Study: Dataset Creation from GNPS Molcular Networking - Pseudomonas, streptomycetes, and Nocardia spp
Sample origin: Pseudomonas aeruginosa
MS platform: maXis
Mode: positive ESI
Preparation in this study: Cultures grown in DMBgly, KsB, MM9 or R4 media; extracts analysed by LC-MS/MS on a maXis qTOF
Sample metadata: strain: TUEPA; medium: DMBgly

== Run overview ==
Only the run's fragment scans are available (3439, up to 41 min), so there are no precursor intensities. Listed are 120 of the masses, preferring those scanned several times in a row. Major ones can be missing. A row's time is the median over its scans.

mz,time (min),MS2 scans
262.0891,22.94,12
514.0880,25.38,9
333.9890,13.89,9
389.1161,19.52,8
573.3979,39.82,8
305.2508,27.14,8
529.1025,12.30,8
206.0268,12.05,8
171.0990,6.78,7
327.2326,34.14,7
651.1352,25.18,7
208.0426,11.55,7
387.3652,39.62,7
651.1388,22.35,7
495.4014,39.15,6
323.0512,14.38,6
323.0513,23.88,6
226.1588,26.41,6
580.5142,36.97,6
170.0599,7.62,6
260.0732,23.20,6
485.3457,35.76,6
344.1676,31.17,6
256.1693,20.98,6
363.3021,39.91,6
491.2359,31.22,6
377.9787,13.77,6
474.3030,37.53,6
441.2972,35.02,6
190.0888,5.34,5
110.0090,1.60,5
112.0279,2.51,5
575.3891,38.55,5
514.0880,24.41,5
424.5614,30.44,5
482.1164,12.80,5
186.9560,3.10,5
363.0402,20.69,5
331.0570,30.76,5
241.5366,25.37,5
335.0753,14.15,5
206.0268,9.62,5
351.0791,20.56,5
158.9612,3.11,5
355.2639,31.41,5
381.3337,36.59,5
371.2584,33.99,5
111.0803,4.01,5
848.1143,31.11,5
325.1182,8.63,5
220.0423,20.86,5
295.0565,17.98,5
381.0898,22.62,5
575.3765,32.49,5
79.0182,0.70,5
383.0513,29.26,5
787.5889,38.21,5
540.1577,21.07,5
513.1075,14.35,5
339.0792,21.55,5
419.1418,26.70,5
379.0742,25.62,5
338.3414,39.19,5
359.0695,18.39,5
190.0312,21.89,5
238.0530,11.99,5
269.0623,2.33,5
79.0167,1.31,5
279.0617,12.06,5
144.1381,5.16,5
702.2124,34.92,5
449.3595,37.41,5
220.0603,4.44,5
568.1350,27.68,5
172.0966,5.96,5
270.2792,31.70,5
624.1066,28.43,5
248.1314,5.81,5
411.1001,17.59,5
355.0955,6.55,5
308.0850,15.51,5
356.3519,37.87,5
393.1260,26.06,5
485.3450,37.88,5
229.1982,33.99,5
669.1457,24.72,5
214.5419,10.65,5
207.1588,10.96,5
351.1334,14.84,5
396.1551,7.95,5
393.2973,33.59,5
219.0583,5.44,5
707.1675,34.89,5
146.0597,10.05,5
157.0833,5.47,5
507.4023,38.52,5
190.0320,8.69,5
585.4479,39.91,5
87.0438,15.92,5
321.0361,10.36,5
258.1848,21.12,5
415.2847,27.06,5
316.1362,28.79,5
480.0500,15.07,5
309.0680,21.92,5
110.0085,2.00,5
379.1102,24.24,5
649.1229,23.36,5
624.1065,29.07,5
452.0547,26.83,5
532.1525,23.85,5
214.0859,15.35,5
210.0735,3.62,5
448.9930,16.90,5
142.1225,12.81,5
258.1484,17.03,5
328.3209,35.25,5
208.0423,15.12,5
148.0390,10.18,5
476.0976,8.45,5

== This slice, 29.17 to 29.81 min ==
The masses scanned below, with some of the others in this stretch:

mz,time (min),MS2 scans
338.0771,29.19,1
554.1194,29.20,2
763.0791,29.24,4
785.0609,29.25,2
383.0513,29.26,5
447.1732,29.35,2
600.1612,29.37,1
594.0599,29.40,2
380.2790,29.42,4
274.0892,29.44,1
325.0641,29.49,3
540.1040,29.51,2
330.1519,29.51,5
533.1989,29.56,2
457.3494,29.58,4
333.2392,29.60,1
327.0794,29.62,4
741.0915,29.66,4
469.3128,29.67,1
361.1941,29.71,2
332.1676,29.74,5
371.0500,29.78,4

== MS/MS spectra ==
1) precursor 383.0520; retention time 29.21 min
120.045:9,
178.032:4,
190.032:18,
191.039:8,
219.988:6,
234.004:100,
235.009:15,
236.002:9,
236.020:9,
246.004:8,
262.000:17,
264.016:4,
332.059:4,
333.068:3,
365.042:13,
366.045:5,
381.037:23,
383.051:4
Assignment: C19H15N2O3S2+; most likely C19H14N2O3S2 as [M+H]+. No structure assigned.
Annotated peaks: 120.045: C7H6NO+ | 178.032: C9H8NOS+ | 234.004: C11H8NOS2+ | 236.020: C11H10NOS2+ | 246.004: C12H8NOS2+ | 262.000: C12H8NO2S2+ | 365.042: C19H13N2O2S2+ loss of H2O | 383.051: C19H15N2O3S2+ precursor

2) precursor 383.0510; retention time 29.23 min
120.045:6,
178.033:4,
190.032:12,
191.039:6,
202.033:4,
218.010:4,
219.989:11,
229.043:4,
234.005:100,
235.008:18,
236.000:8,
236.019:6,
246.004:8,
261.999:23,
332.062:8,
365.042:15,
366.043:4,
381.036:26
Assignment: C19H15N2O3S2+; most likely C19H14N2O3S2 as [M+H]+. No structure assigned.
Annotated peaks: 120.045: C7H6NO+ | 219.989: C10H6NOS2+ | 234.005: C11H8NOS2+ | 236.019: C11H10NOS2+ | 246.004: C12H8NOS2+ | 261.999: C12H8NO2S2+ | 365.042: C19H13N2O2S2+ loss of H2O

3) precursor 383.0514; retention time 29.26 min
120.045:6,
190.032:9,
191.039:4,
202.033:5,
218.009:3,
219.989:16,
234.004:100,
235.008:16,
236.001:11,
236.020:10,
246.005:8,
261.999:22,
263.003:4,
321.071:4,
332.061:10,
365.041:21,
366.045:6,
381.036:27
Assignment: C19H15N2O3S2+; most likely C19H14N2O3S2 as [M+H]+. No structure assigned.
Annotated peaks: 120.045: C7H6NO+ | 202.033: C11H8NOS+ | 219.989: C10H6NOS2+ | 234.004: C11H8NOS2+ | 236.020: C11H10NOS2+ | 246.005: C12H8NOS2+ | 261.999: C12H8NO2S2+ | 365.041: C19H13N2O2S2+ loss of H2O

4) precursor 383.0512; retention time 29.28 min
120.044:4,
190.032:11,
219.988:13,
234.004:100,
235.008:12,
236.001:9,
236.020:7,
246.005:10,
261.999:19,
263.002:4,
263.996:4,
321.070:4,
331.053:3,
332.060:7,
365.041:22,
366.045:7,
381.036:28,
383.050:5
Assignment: C19H15N2O3S2+; most likely C19H14N2O3S2 as [M+H]+. No structure assigned.
Annotated peaks: 120.044: C7H6NO+ | 219.988: C10H6NOS2+ | 234.004: C11H8NOS2+ | 236.020: C11H10NOS2+ | 246.005: C12H8NOS2+ | 261.999: C12H8NO2S2+ | 365.041: C19H13N2O2S2+ loss of H2O | 383.050: C19H15N2O3S2+ precursor

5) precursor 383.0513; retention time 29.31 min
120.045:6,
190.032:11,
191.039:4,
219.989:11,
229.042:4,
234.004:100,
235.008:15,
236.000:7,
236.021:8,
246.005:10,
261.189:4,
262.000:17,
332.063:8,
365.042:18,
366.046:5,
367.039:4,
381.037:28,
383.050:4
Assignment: C19H15N2O3S2+; most likely C19H14N2O3S2 as [M+H]+. No structure assigned.
Annotated peaks: 120.045: C7H6NO+ | 219.989: C10H6NOS2+ | 234.004: C11H8NOS2+ | 236.021: C11H10NOS2+ | 246.005: C12H8NOS2+ | 262.000: C12H8NO2S2+ | 365.042: C19H13N2O2S2+ loss of H2O | 383.050: C19H15N2O3S2+ precursor

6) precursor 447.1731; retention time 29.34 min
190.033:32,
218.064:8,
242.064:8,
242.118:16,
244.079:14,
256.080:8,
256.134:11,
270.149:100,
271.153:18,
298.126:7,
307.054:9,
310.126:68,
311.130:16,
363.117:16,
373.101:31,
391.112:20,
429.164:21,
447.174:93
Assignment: C26H27N2O3S+; most likely C26H26N2O3S as [M+H]+. No structure assigned.
Annotated peaks: 218.064: C12H12NOS+ | 242.064: C14H12NOS+ | 242.118: C15H16NO2+ | 244.079: C14H14NOS+ | 256.080: C15H14NOS+ | 256.134: C16H18NO2+ | 270.149: C17H20NO2+ | 298.126: C18H20NOS+ | 307.054: C17H11N2O2S+ | 310.126: C19H20NOS+ | 363.117: C21H19N2O2S+ loss of C5H8O | 373.101: C22H17N2O2S+ loss of C4H10O | 391.112: C22H19N2O3S+ loss of C4H8 | 429.164: C26H25N2O2S+ loss of H2O | 447.174: C26H27N2O3S+ precursor

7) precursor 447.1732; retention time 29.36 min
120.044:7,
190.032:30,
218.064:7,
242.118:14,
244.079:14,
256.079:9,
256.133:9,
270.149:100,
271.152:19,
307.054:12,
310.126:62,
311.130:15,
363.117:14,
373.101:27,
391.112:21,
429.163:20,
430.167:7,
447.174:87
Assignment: C26H27N2O3S+; most likely C26H26N2O3S as [M+H]+. No structure assigned.
Annotated peaks: 120.044: C7H6NO+ | 218.064: C12H12NOS+ | 242.118: C15H16NO2+ | 244.079: C14H14NOS+ | 256.079: C15H14NOS+ | 256.133: C16H18NO2+ | 270.149: C17H20NO2+ | 307.054: C17H11N2O2S+ | 310.126: C19H20NOS+ | 363.117: C21H19N2O2S+ loss of C5H8O | 373.101: C22H17N2O2S+ loss of C4H10O | 391.112: C22H19N2O3S+ loss of C4H8 | 429.163: C26H25N2O2S+ loss of H2O | 447.174: C26H27N2O3S+ precursor

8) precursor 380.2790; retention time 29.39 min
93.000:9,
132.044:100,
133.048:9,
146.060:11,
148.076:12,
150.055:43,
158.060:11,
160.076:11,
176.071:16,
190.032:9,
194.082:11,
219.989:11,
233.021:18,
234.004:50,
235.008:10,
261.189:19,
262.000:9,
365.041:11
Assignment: C22H38NO4+; most likely C22H37NO4 as [M+H]+. No structure assigned. Likely class: Benzene and substituted derivatives. This scan alone may not settle the call.
Annotated peaks: 132.044: C8H6NO+ | 146.060: C9H8NO+ | 148.076: C9H10NO+ | 150.055: C8H8NO2+ | 158.060: C10H8NO+ | 160.076: C10H10NO+ | 176.071: C10H10NO2+ | 194.082: C10H12NO3+
Ranked candidates for C22H37NO4 [M+H]+: 0.14 CCCCCCCCCCCCOCC(O)CNc1ccccc1C(=O)O (in silico) | 0.86 not listed

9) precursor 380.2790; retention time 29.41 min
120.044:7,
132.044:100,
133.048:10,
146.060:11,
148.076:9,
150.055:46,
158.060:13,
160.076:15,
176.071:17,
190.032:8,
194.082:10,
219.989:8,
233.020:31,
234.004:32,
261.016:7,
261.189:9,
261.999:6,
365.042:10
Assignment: C22H38NO4+; most likely C22H37NO4 as [M+H]+. No structure assigned. Likely class: Benzene and substituted derivatives.
Annotated peaks: 120.044: C7H6NO+ | 132.044: C8H6NO+ | 146.060: C9H8NO+ | 148.076: C9H10NO+ | 150.055: C8H8NO2+ | 158.060: C10H8NO+ | 160.076: C10H10NO+ | 176.071: C10H10NO2+ | 194.082: C10H12NO3+
Ranked candidates for C22H37NO4 [M+H]+: 0.16 CCCCCCCCCCCCOCC(O)CNc1ccccc1C(=O)O (in silico) | 0.84 not listed

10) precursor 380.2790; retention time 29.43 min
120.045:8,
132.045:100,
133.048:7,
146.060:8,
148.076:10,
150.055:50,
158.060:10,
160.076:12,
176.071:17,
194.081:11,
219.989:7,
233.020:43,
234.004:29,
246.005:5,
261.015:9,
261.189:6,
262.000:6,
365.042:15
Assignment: C22H38NO4+; most likely C22H37NO4 as [M+H]+. No structure assigned. Likely class: Benzene and substituted derivatives.
Annotated peaks: 120.045: C7H6NO+ | 132.045: C8H6NO+ | 146.060: C9H8NO+ | 148.076: C9H10NO+ | 150.055: C8H8NO2+ | 158.060: C10H8NO+ | 160.076: C10H10NO+ | 176.071: C10H10NO2+ | 194.081: C10H12NO3+
Ranked candidates for C22H37NO4 [M+H]+: 0.16 CCCCCCCCCCCCOCC(O)CNc1ccccc1C(=O)O (in silico) | 0.84 not listed

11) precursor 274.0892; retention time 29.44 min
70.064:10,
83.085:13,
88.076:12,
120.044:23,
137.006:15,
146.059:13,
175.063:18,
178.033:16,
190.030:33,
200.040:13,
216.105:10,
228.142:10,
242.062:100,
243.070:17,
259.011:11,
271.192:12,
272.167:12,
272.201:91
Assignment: Fragments with one fitting formula: 88.076 C4H10NO+, 83.085 C6H11+. No confident formula. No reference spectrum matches.

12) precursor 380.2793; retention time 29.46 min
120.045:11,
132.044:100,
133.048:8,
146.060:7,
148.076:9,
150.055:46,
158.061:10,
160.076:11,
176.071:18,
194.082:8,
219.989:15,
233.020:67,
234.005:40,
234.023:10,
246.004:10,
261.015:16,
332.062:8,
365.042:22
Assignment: C22H38NO4+; most likely C22H37NO4 as [M+H]+. No structure assigned. Likely class: Benzene and substituted derivatives. This scan alone may not settle the call.
Annotated peaks: 120.045: C7H6NO+ | 132.044: C8H6NO+ | 146.060: C9H8NO+ | 148.076: C9H10NO+ | 150.055: C8H8NO2+ | 158.061: C10H8NO+ | 160.076: C10H10NO+ | 176.071: C10H10NO2+ | 194.082: C10H12NO3+
Ranked candidates for C22H37NO4 [M+H]+: 0.14 CCCCCCCCCCCCOCC(O)CNc1ccccc1C(=O)O (in silico) | 0.86 not listed

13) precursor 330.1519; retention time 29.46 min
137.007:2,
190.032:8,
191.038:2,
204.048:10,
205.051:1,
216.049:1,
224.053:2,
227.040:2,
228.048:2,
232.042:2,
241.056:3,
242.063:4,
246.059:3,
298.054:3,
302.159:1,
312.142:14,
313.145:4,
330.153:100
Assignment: C19H24NO2S+; most likely C19H23NO2S as [M+H]+. No structure assigned. Likely class: Azoles.
Annotated peaks: 137.007: C7H5OS+ | 204.048: C11H10NOS+ | 227.040: C13H9NOS+• | 228.048: C13H10NOS+ | 232.042: C12H10NO2S+ loss of C7H14 | 241.056: C14H11NOS+• | 242.063: C14H12NOS+ loss of C5H12O | 246.059: C13H12NO2S+ loss of C6H12 | 312.142: C19H22NOS+ loss of H2O | 330.153: C19H24NO2S+ precursor

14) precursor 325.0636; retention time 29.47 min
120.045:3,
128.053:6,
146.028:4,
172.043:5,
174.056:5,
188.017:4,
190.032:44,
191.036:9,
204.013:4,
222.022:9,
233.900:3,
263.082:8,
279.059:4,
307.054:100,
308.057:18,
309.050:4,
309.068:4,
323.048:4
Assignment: C17H13N2O3S+; most likely C17H12N2O3S as [M+H]+. No structure assigned.
Annotated peaks: 174.056: C10H8NO2+ | 222.022: C10H8NO3S+ | 263.082: C16H11N2O2+ loss of CH2OS | 307.054: C17H11N2O2S+ loss of H2O
Ranked candidates for C17H12N2O3S [M+H]+: 0.12 O=C(O)c1ccccc1N=Cc1csc(-c2ccccc2O)n1 (in silico) | 0.88 not listed

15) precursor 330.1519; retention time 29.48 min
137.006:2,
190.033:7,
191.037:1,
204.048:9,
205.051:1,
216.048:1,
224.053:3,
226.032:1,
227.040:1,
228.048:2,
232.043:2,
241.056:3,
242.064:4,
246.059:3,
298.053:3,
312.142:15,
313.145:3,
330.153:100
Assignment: C19H24NO2S+; most likely C19H23NO2S as [M+H]+. No structure assigned. Likely class: Azoles.
Annotated peaks: 137.006: C7H5OS+ | 204.048: C11H10NOS+ | 216.048: C12H10NOS+ | 228.048: C13H10NOS+ | 232.043: C12H10NO2S+ loss of C7H14 | 241.056: C14H11NOS+• | 242.064: C14H12NOS+ loss of C5H12O | 246.059: C13H12NO2S+ loss of C6H12 | 312.142: C19H22NOS+ loss of H2O | 330.153: C19H24NO2S+ precursor

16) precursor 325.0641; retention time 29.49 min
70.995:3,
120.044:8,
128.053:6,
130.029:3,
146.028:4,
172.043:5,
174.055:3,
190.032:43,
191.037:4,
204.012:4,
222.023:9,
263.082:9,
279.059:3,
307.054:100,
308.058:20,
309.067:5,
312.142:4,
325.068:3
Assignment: C17H13N2O3S+; most likely C17H12N2O3S as [M+H]+. No structure assigned.
Annotated peaks: 120.044: C7H6NO+ | 222.023: C10H8NO3S+ | 263.082: C16H11N2O2+ loss of CH2OS | 307.054: C17H11N2O2S+ loss of H2O | 325.068: C17H13N2O3S+ precursor
Ranked candidates for C17H12N2O3S [M+H]+: 0.12 O=C(O)c1ccccc1N=Cc1csc(-c2ccccc2O)n1 (in silico) | 0.88 not listed

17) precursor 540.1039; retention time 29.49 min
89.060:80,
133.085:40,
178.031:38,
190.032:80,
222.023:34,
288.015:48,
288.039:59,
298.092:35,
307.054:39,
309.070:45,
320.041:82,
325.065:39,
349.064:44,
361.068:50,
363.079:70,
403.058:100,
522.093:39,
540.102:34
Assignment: Formula only (level 4): C15H16F3N9O10, [M+H]+.
Annotated peaks: 89.060: C4H9O2+ | 178.031: C6H6F2NO3+ | 522.093: C15H15F3N9O9+ loss of H2O | 540.102: C15H17F3N9O10+ precursor

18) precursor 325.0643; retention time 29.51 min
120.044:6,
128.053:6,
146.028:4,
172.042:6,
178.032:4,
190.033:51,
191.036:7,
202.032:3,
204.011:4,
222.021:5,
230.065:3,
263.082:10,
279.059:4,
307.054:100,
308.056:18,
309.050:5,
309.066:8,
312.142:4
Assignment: C17H13N2O3S+; most likely C17H12N2O3S as [M+H]+. No structure assigned.
Annotated peaks: 120.044: C7H6NO+ | 204.011: C10H6NO2S+ | 263.082: C16H11N2O2+ loss of CH2OS | 307.054: C17H11N2O2S+ loss of H2O
Ranked candidates for C17H12N2O3S [M+H]+: 0.12 O=C(O)c1ccccc1N=Cc1csc(-c2ccccc2O)n1 (in silico) | 0.88 not listed

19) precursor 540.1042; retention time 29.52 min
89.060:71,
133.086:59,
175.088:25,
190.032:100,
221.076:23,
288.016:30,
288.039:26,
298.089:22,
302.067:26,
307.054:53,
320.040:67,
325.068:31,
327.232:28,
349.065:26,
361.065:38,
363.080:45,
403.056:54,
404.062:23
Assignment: Fragments with one fitting formula: 133.086 C6H13O3+, 89.060 C4H9O2+. No confident formula. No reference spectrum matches.

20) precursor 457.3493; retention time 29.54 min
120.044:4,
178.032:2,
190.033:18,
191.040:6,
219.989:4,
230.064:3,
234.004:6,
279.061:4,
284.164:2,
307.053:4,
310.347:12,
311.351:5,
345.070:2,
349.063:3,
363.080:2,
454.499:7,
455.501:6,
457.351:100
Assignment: Composition C24H50NaO6+; not identified further. Another ion of the same compound would help confirm this.

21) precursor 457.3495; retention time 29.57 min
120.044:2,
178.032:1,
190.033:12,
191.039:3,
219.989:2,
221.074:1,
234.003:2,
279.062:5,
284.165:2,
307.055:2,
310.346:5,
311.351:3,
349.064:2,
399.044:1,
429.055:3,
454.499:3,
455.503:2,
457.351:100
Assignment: Composition C24H50NaO6+; not identified further. Another ion of the same compound would help confirm this.

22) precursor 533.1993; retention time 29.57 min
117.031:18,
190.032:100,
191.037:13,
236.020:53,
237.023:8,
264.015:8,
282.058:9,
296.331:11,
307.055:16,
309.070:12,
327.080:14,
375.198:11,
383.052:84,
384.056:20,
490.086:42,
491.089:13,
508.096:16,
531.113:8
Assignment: Ion formula probably C26H38NaO6S2+. This scan alone may not settle the call. Much of the strong signal is not assigned to this ion.

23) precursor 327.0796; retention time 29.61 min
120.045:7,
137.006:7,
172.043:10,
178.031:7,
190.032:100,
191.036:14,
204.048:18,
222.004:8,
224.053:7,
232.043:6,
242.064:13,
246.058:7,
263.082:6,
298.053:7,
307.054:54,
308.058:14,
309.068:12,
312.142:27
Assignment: Candidate ion formulas, none certain: C17H15N2O3S+ 0.54. The first would be C17H14N2O3S as [M+H]+. Under C17H15N2O3S+: assigned product ions: 298.053 C16H12NO3S+, 263.082 C16H11N2O2+, 246.058 C13H12NO2S+, 242.064 C14H12NOS+, 232.043 C12H10NO2S+, 224.053 C14H10NS+, 204.048 C11H10NOS+, 172.043 C7H10NO2S+, 137.006 C7H5OS+, 120.045 C7H6NO+. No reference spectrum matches.

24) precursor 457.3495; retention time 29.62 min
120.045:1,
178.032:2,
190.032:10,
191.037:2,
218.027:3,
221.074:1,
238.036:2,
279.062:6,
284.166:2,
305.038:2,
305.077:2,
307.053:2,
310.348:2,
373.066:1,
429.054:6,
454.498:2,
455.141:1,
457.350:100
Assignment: Composition C24H50NaO6+; not identified further. Another ion of the same compound would help confirm this.

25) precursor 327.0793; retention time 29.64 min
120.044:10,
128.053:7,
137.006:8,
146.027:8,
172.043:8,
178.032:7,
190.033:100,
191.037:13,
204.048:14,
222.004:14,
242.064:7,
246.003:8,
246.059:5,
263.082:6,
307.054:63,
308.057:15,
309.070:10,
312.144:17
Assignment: Candidate ion formulas, none certain: C17H15N2O3S+ 0.85. The first would be C17H14N2O3S as [M+H]+. Under C17H15N2O3S+: fragment formulas: 309.070 C17H13N2O2S+, 263.082 C16H11N2O2+, 246.059 C13H12NO2S+, 242.064 C14H12NOS+, 204.048 C11H10NOS+, 178.032 C9H8NOS+, 172.043 C7H10NO2S+, 146.027 C5H8NO2S+, 137.006 C7H5OS+, 120.044 C7H6NO+. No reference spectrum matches.

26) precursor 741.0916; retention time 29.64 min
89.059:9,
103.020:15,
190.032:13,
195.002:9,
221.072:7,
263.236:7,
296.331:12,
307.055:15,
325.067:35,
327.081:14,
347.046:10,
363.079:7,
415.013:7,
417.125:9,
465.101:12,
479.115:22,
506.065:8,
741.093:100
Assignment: Fragments with one fitting formula: 89.059 C4H9O2+. No confident formula. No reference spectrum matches.

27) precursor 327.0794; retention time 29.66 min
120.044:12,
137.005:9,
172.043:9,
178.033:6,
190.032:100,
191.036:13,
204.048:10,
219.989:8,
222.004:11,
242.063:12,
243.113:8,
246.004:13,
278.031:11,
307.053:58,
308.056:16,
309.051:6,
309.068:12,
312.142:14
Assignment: Candidate ion formulas, none certain: C17H15N2O3S+ 0.73. The first would be C17H14N2O3S as [M+H]+. Under C17H15N2O3S+: assigned ions: 242.063 C14H12NOS+, 204.048 C11H10NOS+, 178.033 C9H8NOS+, 172.043 C7H10NO2S+, 137.005 C7H5OS+, 120.044 C7H6NO+. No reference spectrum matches.

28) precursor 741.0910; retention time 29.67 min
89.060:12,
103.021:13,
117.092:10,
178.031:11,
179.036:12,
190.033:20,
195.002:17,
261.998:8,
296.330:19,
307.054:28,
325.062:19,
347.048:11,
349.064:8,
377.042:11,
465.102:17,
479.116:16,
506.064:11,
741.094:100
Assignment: Fragments with one fitting formula: 117.092 C6H13O2+, 89.060 C4H9O2+. No confident formula. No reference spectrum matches.

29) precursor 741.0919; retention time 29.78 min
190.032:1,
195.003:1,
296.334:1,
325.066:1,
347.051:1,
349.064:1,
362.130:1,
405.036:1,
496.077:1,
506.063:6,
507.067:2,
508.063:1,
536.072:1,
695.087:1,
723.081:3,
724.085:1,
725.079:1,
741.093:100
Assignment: Ion C23H28F3N2O20S+; neutral C23H27F3N2O20S, RDBE 10; structure open.
Annotated peaks: 362.130: C11H24NO12+ | 695.087: C22H26F3N2O18S+ loss of CH2O2 | 723.081: C23H26F3N2O19S+ loss of H2O | 741.093: C23H28F3N2O20S+ precursor

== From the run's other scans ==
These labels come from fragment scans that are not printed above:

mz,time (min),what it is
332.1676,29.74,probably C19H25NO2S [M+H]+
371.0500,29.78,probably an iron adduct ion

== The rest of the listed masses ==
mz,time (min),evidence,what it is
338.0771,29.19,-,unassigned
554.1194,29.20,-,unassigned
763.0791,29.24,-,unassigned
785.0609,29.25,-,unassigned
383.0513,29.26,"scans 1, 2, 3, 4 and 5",probably C19H14N2O3S2 [M+H]+
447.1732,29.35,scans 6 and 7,probably C26H26N2O3S [M+H]+
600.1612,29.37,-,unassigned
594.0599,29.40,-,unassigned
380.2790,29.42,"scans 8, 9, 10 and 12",probably C22H37NO4 [M+H]+
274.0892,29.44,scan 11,unassigned
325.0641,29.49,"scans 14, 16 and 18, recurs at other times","probably C17H12N2O3S [M+H]+ (perhaps background, or a peak's tail)"
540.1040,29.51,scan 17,probably C15H16F3N9O10 [M+H]+
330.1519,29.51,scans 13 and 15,probably C19H23NO2S [M+H]+
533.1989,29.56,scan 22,tentatively C26H38NaO6S2+ (the spectrum may be mixed)
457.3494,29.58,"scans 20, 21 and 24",probably C24H50NaO6+
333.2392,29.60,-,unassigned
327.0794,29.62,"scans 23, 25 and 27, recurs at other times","unassigned (perhaps background, or a peak's tail)"
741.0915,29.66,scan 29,C23H28F3N2O20S+
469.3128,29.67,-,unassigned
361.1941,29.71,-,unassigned